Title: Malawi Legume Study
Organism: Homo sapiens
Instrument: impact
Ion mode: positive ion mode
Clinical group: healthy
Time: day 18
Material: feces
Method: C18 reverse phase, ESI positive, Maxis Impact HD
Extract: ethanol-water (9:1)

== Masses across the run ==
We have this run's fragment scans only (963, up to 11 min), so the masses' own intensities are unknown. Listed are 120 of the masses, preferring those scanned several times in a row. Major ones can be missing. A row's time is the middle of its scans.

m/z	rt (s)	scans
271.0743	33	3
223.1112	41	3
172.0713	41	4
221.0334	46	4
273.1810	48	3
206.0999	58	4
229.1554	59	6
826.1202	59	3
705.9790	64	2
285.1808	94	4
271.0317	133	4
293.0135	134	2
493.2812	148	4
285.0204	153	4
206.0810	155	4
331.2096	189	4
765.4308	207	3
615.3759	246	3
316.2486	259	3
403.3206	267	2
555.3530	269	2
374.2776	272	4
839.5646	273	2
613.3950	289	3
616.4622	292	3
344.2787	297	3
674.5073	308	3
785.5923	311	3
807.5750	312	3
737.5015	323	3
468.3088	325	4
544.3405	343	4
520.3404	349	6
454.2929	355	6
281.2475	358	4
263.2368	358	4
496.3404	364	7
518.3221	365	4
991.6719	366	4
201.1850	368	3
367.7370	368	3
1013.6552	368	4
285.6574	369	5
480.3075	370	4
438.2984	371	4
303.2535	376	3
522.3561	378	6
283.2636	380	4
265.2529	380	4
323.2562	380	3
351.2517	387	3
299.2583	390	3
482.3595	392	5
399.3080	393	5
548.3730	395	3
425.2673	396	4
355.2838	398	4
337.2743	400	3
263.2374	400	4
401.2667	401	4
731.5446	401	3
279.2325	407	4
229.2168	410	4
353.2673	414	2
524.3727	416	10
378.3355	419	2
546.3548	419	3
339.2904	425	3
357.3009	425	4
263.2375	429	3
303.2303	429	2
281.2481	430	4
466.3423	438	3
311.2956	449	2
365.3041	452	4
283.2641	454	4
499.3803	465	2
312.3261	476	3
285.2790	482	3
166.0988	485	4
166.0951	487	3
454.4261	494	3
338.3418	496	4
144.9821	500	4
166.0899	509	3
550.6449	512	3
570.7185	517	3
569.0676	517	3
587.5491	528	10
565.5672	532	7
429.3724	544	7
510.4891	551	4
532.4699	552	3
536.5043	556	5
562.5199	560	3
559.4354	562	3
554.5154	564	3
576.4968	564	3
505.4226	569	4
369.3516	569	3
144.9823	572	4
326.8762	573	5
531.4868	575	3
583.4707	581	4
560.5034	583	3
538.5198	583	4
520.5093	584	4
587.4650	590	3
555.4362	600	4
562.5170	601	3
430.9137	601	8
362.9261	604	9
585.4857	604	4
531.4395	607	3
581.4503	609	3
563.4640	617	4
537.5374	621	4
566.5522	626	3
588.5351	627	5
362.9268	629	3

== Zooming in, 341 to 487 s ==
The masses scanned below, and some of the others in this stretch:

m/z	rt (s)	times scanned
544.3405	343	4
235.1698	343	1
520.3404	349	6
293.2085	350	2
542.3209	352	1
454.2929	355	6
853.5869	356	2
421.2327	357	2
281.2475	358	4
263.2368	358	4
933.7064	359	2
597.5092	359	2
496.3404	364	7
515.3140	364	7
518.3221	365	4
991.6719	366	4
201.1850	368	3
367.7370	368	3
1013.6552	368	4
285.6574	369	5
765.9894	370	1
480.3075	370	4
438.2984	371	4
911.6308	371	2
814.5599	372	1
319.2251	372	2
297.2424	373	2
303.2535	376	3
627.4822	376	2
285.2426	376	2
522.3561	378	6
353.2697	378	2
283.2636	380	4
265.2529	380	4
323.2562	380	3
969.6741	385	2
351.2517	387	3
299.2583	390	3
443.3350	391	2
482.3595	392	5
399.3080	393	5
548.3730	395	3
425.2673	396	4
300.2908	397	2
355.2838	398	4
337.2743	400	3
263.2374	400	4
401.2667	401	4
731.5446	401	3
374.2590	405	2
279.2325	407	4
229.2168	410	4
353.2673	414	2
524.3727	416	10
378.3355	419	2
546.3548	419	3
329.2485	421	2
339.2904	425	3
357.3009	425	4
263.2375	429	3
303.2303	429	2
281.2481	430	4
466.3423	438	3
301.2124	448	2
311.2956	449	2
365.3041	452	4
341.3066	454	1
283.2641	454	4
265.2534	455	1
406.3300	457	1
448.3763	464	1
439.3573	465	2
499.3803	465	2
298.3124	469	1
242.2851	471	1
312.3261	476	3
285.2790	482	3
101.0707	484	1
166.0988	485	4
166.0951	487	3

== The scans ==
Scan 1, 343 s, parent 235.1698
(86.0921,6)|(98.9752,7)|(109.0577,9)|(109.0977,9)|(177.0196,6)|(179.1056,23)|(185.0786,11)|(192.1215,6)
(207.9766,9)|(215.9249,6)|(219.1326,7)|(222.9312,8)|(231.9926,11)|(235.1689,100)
Likely formula C15H22O2 ([M+H]+, ion C15H23O2+).

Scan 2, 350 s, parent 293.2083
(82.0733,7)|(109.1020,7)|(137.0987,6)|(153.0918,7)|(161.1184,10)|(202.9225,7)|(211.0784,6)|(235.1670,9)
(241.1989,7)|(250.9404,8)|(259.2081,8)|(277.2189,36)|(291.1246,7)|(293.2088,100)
The ion is C16H30NaO3+. This ion alone may not settle the call.

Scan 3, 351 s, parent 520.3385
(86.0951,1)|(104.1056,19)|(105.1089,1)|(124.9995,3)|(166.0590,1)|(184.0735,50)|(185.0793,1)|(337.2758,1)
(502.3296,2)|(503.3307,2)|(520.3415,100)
Level 3: LPC 18:2 | C26H50NO7P | [M+H]+.
Peak formulas, by exact mass: 124.9995 C2H6O4P+; 184.0735 C5H15NO4P+; 502.3296 C26H49NO6P+ (H2O lost); 520.3415 C26H51NO7P+ (precursor)

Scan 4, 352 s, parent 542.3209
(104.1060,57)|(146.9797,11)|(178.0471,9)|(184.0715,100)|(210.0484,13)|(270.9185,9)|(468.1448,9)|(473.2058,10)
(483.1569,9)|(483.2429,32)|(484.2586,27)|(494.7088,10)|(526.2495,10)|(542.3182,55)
Appears at about the same time as scan 3, and together they fit one molecule, C26H50NO7P, as [M+H]+ there and [M+Na]+ here. From this scan alone: By mass alone: 104.1060 C5H14NO+. Formula: undetermined. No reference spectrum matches.

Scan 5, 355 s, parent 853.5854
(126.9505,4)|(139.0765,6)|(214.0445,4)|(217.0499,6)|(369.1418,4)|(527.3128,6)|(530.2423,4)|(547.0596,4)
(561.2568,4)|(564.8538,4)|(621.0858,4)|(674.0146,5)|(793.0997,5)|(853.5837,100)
The ion is C42H86NaO15+. This ion alone may not settle the call.

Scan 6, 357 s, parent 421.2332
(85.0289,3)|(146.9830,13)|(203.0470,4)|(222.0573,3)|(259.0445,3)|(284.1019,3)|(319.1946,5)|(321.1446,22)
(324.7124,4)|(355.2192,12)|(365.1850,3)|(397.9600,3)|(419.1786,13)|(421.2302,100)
[M+Na]+ of C18H39O7P; best candidate, uncertain: Tri(butoxyethyl)phosphate, CCCCOCCOP(=O)(OCCOCCCC)OCCOCCCC.

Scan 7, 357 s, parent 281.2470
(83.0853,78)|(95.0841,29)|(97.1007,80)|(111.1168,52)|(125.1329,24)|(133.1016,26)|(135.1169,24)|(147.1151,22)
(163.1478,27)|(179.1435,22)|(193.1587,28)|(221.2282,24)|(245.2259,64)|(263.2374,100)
Likely formula C18H32O2 ([M+H]+, ion C18H33O2+). Class: Fatty Acyls.
Peak formulas, by exact mass: 83.0853 C6H11+ (C12H22O2 lost); 97.1007 C7H13+ (C11H20O2 lost); 111.1168 C8H15+ (C10H18O2 lost); 125.1329 C9H17+ (C9H16O2 lost); 133.1016 C10H13+; 135.1169 C10H15+ (C8H18O2 lost); 163.1478 C12H19+ (C6H14O2 lost); 179.1435 C12H19O+ (C6H14O lost); 193.1587 C13H21O+ (C5H12O lost); 245.2259 C18H29+ (2 H2O lost); 263.2374 C18H31O+ (H2O lost)

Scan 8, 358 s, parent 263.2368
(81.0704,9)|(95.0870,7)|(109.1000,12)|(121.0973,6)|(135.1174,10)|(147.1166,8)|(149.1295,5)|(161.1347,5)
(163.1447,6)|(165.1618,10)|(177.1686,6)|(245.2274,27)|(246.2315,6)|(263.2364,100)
Appears at about the same time as scan 7, and together they fit one molecule, C18H32O2, as [M+H]+ there and [M+H-H2O]+ here. That would make the ion C18H31O+.

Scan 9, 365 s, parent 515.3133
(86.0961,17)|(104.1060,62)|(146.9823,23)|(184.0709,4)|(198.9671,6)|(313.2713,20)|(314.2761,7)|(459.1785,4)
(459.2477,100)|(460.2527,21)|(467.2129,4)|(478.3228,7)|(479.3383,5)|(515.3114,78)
Mass differences fit C4H8 to 459.2477. By mass alone: 104.1060 C5H14NO+, 86.0961 C5H12N+. Formula: undetermined. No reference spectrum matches.

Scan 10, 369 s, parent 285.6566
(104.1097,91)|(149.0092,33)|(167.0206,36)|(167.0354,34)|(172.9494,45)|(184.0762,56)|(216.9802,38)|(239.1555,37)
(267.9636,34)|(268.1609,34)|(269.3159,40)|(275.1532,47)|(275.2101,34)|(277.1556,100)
Formula: undetermined. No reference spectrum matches.

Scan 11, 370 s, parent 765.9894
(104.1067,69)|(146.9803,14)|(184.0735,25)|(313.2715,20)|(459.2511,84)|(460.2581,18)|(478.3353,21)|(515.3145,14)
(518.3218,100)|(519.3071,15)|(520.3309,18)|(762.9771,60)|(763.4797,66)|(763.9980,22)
By mass alone: 104.1067 C5H14NO+. Formula: undetermined. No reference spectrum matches.

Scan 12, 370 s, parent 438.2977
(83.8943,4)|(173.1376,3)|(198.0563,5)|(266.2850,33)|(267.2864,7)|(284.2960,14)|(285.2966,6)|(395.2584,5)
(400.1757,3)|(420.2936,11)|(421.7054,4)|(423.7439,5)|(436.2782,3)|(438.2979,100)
A weak lead: LPE O-16:1, C21H44NO6P, [M+H]+.

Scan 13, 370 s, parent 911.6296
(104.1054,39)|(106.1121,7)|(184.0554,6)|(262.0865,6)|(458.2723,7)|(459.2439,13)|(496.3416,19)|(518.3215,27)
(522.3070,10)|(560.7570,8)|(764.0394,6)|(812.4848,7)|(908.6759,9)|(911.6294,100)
The ion is C45H92NaO16+. This ion alone may not settle the call.

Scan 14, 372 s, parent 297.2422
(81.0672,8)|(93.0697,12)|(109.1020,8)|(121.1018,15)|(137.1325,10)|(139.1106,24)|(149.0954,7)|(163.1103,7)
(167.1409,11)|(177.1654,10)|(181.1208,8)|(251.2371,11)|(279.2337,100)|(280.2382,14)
The ion is C18H33O3+.

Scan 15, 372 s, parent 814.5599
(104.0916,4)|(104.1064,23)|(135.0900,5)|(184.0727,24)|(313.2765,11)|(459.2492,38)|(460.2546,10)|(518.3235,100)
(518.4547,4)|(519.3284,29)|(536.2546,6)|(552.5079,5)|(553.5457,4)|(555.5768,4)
Best ion formula, uncertain: C44H81NO10P+. A better scan would help confirm this.
Peak formulas, by exact mass: 104.1064 C5H14NO+; 184.0727 C5H15NO4P+; 313.2765 C22H35N+•; 459.2492 C23H40O7P+; 518.3235 C26H49NO7P+; 518.4547 C33H60NO3+
Structure candidates, most likely first: p-isopgf2-pc, CCCCCCCCCCCCCCCC(=O)OCC(COP(=O)([O-])OCC[N+](C)(C)C)OC(=O)CCCC=CCC1C(O)CC(O)C1C=CC(O)CCCCC as [M+H-H2O]+ (0.12); CCCCCCCCCCCCCCC=COCC(COP(=O)([O-])OCC[N+](C)(C)C)OC(=O)CCCC=CCC1C(=O)CC(O)C1C=CC(O)CCCCC as [M+H]+ (0.06); CCCCCCCCCCCCCCC=COCC(COP(=O)([O-])OCC[N+](C)(C)C)OC(=O)CCCC=CCC1C(O)CC(=O)C1C=CC(O)CCCCC as [M+H]+ (0.04); CCCCCCCCCCCCCCC=COC(COC(=O)CCCC=CCC1C(=O)CC(O)C1C=CC(O)CCCCC)COP(=O)([O-])OCC[N+](C)(C)C as [M+H]+ (0.04); CCC=CCC(O)C=CC1C2CC(OO2)C1CC=CCCCC(=O)OC(COCCCCCCCCCCCCCCCC)COP(=O)([O-])OCC[N+](C)(C)C as [M+H]+ (0.03); not listed (0.71)

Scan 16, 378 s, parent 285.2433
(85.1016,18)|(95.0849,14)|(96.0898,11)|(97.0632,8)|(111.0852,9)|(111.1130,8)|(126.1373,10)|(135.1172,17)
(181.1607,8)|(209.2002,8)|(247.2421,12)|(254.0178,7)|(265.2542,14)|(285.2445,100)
By mass alone: 95.0849 C7H11+, 85.1016 C6H13+. Formula: undetermined. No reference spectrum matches.

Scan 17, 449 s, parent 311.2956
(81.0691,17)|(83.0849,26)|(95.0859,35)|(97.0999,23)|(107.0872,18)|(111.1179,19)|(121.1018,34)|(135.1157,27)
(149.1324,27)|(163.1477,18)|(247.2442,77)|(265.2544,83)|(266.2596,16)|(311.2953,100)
The ion is C20H39O2+.

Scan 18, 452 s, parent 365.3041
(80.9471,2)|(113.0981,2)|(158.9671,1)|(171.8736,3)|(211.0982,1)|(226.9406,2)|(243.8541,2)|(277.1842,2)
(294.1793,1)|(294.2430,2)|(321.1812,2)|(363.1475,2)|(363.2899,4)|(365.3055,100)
Best ion formula, uncertain: C23H41O3+. A better scan would help confirm this.

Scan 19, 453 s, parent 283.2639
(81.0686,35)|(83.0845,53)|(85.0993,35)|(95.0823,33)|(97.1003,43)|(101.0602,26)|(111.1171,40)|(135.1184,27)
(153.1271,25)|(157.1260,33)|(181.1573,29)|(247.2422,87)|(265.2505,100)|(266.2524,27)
Likely formula C18H34O2 ([M+H]+, ion C18H35O2+).

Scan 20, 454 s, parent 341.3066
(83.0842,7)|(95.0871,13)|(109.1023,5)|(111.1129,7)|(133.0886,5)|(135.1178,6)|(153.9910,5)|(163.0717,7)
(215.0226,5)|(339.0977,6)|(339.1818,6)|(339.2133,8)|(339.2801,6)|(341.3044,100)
Best ion formula, uncertain: C21H41O3+. A better scan would help confirm this.

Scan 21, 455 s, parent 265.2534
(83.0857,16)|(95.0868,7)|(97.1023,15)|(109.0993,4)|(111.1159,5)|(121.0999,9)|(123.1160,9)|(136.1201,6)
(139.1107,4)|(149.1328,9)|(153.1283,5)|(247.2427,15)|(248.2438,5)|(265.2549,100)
Comes out with scan 19, and the two masses fit one molecule, C18H34O2, as [M+H]+ there and [M+H-H2O]+ here. Without that clue: Mass differences fit H2O to 247.2427. By mass alone: 153.1283 C10H17O+, 149.1328 C11H17+, 123.1160 C9H15+, 111.1159 C8H15+, 83.0857 C6H11+. Formula: undetermined. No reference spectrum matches.

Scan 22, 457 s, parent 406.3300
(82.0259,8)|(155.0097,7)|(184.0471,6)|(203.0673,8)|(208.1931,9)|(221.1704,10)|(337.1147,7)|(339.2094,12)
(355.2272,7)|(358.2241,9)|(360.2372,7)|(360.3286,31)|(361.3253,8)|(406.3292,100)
Best ion formula, uncertain: C25H44NO3+. A better scan would help confirm this.

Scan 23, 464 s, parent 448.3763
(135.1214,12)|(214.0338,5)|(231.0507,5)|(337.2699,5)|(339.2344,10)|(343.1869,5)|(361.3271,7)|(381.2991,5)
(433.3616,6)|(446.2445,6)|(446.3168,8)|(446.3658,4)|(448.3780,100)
The ion is C26H51NNaO3+. This ion alone may not settle the call.

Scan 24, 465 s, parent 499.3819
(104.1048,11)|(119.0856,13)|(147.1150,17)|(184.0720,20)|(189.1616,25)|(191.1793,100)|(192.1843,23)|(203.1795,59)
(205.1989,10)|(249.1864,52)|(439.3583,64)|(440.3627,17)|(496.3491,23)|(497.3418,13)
The ion is C32H51O4+. A better scan would help confirm this.
Peak formulas, by exact mass: 119.0856 C9H11+; 191.1793 C14H23+; 203.1795 C15H23+; 439.3583 C30H47O2+ (C2H4O2 lost)

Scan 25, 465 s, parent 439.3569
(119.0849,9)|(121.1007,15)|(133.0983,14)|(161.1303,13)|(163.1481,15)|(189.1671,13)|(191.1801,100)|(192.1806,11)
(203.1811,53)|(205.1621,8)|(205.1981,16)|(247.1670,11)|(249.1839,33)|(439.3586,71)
Best ion formula, uncertain: C30H47O2+. A better scan would help confirm this.
Peak formulas, by exact mass: 119.0849 C9H11+; 121.1007 C9H13+; 163.1481 C12H19+; 191.1801 C14H23+; 249.1839 C16H25O2+ (C14H22 lost); 439.3586 C30H47O2+ (precursor)

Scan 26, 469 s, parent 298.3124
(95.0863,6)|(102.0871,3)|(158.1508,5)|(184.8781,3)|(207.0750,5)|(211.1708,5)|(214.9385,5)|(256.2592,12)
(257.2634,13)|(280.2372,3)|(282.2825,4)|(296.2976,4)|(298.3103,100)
The ion is C19H40NO+. A better scan would help confirm this.

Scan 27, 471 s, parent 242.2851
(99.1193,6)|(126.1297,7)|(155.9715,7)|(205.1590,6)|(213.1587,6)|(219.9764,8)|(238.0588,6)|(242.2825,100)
Best ion formula, uncertain: C16H36N+.

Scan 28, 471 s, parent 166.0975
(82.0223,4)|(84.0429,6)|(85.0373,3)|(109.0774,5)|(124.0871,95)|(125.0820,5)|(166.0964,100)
Likely formula C8H11N3O ([M+H]+, ion C8H12N3O+). Class: Organonitrogen compounds. A better scan would help confirm this.
Peak formulas, by exact mass: 124.0871 C6H10N3+ (C2H2O lost); 166.0964 C8H12N3O+ (precursor)

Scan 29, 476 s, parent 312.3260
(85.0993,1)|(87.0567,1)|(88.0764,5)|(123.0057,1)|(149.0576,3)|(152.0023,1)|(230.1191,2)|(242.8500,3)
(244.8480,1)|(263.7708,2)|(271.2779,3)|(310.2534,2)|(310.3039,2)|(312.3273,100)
Best ion formula, uncertain: C20H42NO+.

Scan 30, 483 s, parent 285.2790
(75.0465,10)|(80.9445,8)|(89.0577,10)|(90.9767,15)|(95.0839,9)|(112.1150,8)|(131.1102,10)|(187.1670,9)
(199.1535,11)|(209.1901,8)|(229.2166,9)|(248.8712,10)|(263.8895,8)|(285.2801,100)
Best ion formula, uncertain: C18H37O2+.

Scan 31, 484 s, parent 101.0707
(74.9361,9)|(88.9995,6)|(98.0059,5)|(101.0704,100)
Likely formula C4H8N2O ([M+H]+, ion C4H9N2O+).

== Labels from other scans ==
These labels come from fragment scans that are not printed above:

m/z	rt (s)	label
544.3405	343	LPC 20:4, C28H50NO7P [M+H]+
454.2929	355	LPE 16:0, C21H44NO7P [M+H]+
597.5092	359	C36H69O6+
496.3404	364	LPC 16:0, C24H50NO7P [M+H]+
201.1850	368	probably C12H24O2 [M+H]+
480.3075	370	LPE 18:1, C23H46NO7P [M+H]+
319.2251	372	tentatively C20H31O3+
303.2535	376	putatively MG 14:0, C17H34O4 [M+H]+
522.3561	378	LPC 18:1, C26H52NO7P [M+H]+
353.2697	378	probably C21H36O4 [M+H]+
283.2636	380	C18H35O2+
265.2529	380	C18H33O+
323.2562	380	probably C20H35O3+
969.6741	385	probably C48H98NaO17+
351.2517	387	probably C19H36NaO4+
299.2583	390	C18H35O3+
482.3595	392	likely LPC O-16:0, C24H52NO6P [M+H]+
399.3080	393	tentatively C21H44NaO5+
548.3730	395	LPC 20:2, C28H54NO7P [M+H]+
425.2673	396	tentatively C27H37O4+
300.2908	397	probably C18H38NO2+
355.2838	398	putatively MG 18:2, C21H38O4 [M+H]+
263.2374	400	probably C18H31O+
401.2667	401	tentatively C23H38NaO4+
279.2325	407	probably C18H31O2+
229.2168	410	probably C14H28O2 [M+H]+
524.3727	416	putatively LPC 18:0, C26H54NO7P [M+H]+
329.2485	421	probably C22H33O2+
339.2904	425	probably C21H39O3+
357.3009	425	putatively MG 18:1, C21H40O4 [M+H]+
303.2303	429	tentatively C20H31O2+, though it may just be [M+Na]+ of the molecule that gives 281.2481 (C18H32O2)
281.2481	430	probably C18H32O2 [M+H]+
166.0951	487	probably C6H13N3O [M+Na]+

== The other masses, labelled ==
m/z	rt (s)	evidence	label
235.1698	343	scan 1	probably C15H22O2 [M+H]+
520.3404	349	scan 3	LPC 18:2, C26H50NO7P [M+H]+
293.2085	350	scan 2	probably C16H30NaO3+
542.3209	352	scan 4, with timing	probably [M+Na]+ of the molecule that gives 520.3404 (LPC 18:2)
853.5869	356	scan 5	probably C42H86NaO15+
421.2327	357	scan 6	tentatively Tri(butoxyethyl)phosphate, C18H39O7P [M+Na]+, usually a lab contaminant
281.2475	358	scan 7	probably C18H32O2 [M+H]+
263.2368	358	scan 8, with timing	probably [M+H-H2O]+ of the molecule that gives 281.2475 (C18H32O2)
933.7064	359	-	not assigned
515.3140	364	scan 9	not assigned
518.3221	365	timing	probably [M+Na]+ of the molecule that gives 496.3404 (LPC 16:0)
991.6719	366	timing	probably [2M+H]+ of the molecule that gives 496.3404 (LPC 16:0)
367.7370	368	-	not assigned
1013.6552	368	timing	probably [2M+Na]+ of the molecule that gives 496.3404 (LPC 16:0)
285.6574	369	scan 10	not assigned
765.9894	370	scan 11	not assigned
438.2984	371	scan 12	tentatively LPE O-16:1, C21H44NO6P [M+H]+
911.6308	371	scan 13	probably C45H92NaO16+
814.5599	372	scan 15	tentatively C44H81NO10P+
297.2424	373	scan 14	probably C18H33O3+
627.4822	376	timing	probably [2M+Na]+ of the molecule that gives 303.2535 (putatively MG 14:0)
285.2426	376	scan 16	not assigned
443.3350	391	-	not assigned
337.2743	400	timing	probably [M+H-H2O]+ of the molecule that gives 355.2838 (putatively MG 18:2)
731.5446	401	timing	probably [2M+Na]+ of the molecule that gives 355.2838 (putatively MG 18:2)
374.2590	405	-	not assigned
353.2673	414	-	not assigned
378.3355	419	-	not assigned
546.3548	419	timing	probably [M+Na]+ of the molecule that gives 524.3727 (putatively LPC 18:0)
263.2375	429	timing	probably [M+H-H2O]+ of the molecule that gives 281.2481 (C18H32O2)
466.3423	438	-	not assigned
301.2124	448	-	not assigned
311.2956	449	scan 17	probably C20H39O2+
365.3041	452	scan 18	tentatively C23H41O3+
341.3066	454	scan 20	tentatively C21H41O3+
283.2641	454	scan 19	probably C18H34O2 [M+H]+
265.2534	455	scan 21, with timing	probably [M+H-H2O]+ of the molecule that gives 283.2641 (C18H34O2)
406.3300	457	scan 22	tentatively C25H44NO3+
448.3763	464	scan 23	probably C26H51NNaO3+
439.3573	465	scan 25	tentatively C30H47O2+
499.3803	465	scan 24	probably C32H51O4+
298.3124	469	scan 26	probably C19H40NO+
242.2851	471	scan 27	tentatively C16H36N+
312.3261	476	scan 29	tentatively C20H42NO+
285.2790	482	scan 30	tentatively C18H37O2+
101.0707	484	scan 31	probably C4H8N2O [M+H]+
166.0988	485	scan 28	probably C8H11N3O [M+H]+

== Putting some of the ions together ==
- At 349 s, 2 masses probably come from one molecule, LPC 18:2 (C26H50NO7P): 520.3404 [M+H]+ and 542.3209 [M+Na]+.
- At 358 s, 2 masses probably come from one molecule, C18H32O2: 281.2475 [M+H]+ and 263.2368 [M+H-H2O]+.
- At 364 s, 4 masses probably come from one molecule, LPC 16:0 (C24H50NO7P): 496.3404 [M+H]+, 518.3221 [M+Na]+, 991.6719 [2M+H]+ and 1013.6552 [2M+Na]+.
- At 376 s, 2 masses probably come from one molecule, putatively MG 14:0 (C17H34O4): 303.2535 [M+H]+ and 627.4822 [2M+Na]+.
- At 398 s, 3 masses probably come from one molecule, putatively MG 18:2 (C21H38O4): 355.2838 [M+H]+, 337.2743 [M+H-H2O]+ and 731.5446 [2M+Na]+.
- At 416 s, 2 masses probably come from one molecule, putatively LPC 18:0 (C26H54NO7P): 524.3727 [M+H]+ and 546.3548 [M+Na]+.
- At 430 s, 2 masses probably come from one molecule, C18H32O2: 281.2481 [M+H]+ and 263.2375 [M+H-H2O]+.
- At 454 s, 2 masses probably come from one molecule, C18H34O2: 283.2641 [M+H]+ and 265.2534 [M+H-H2O]+.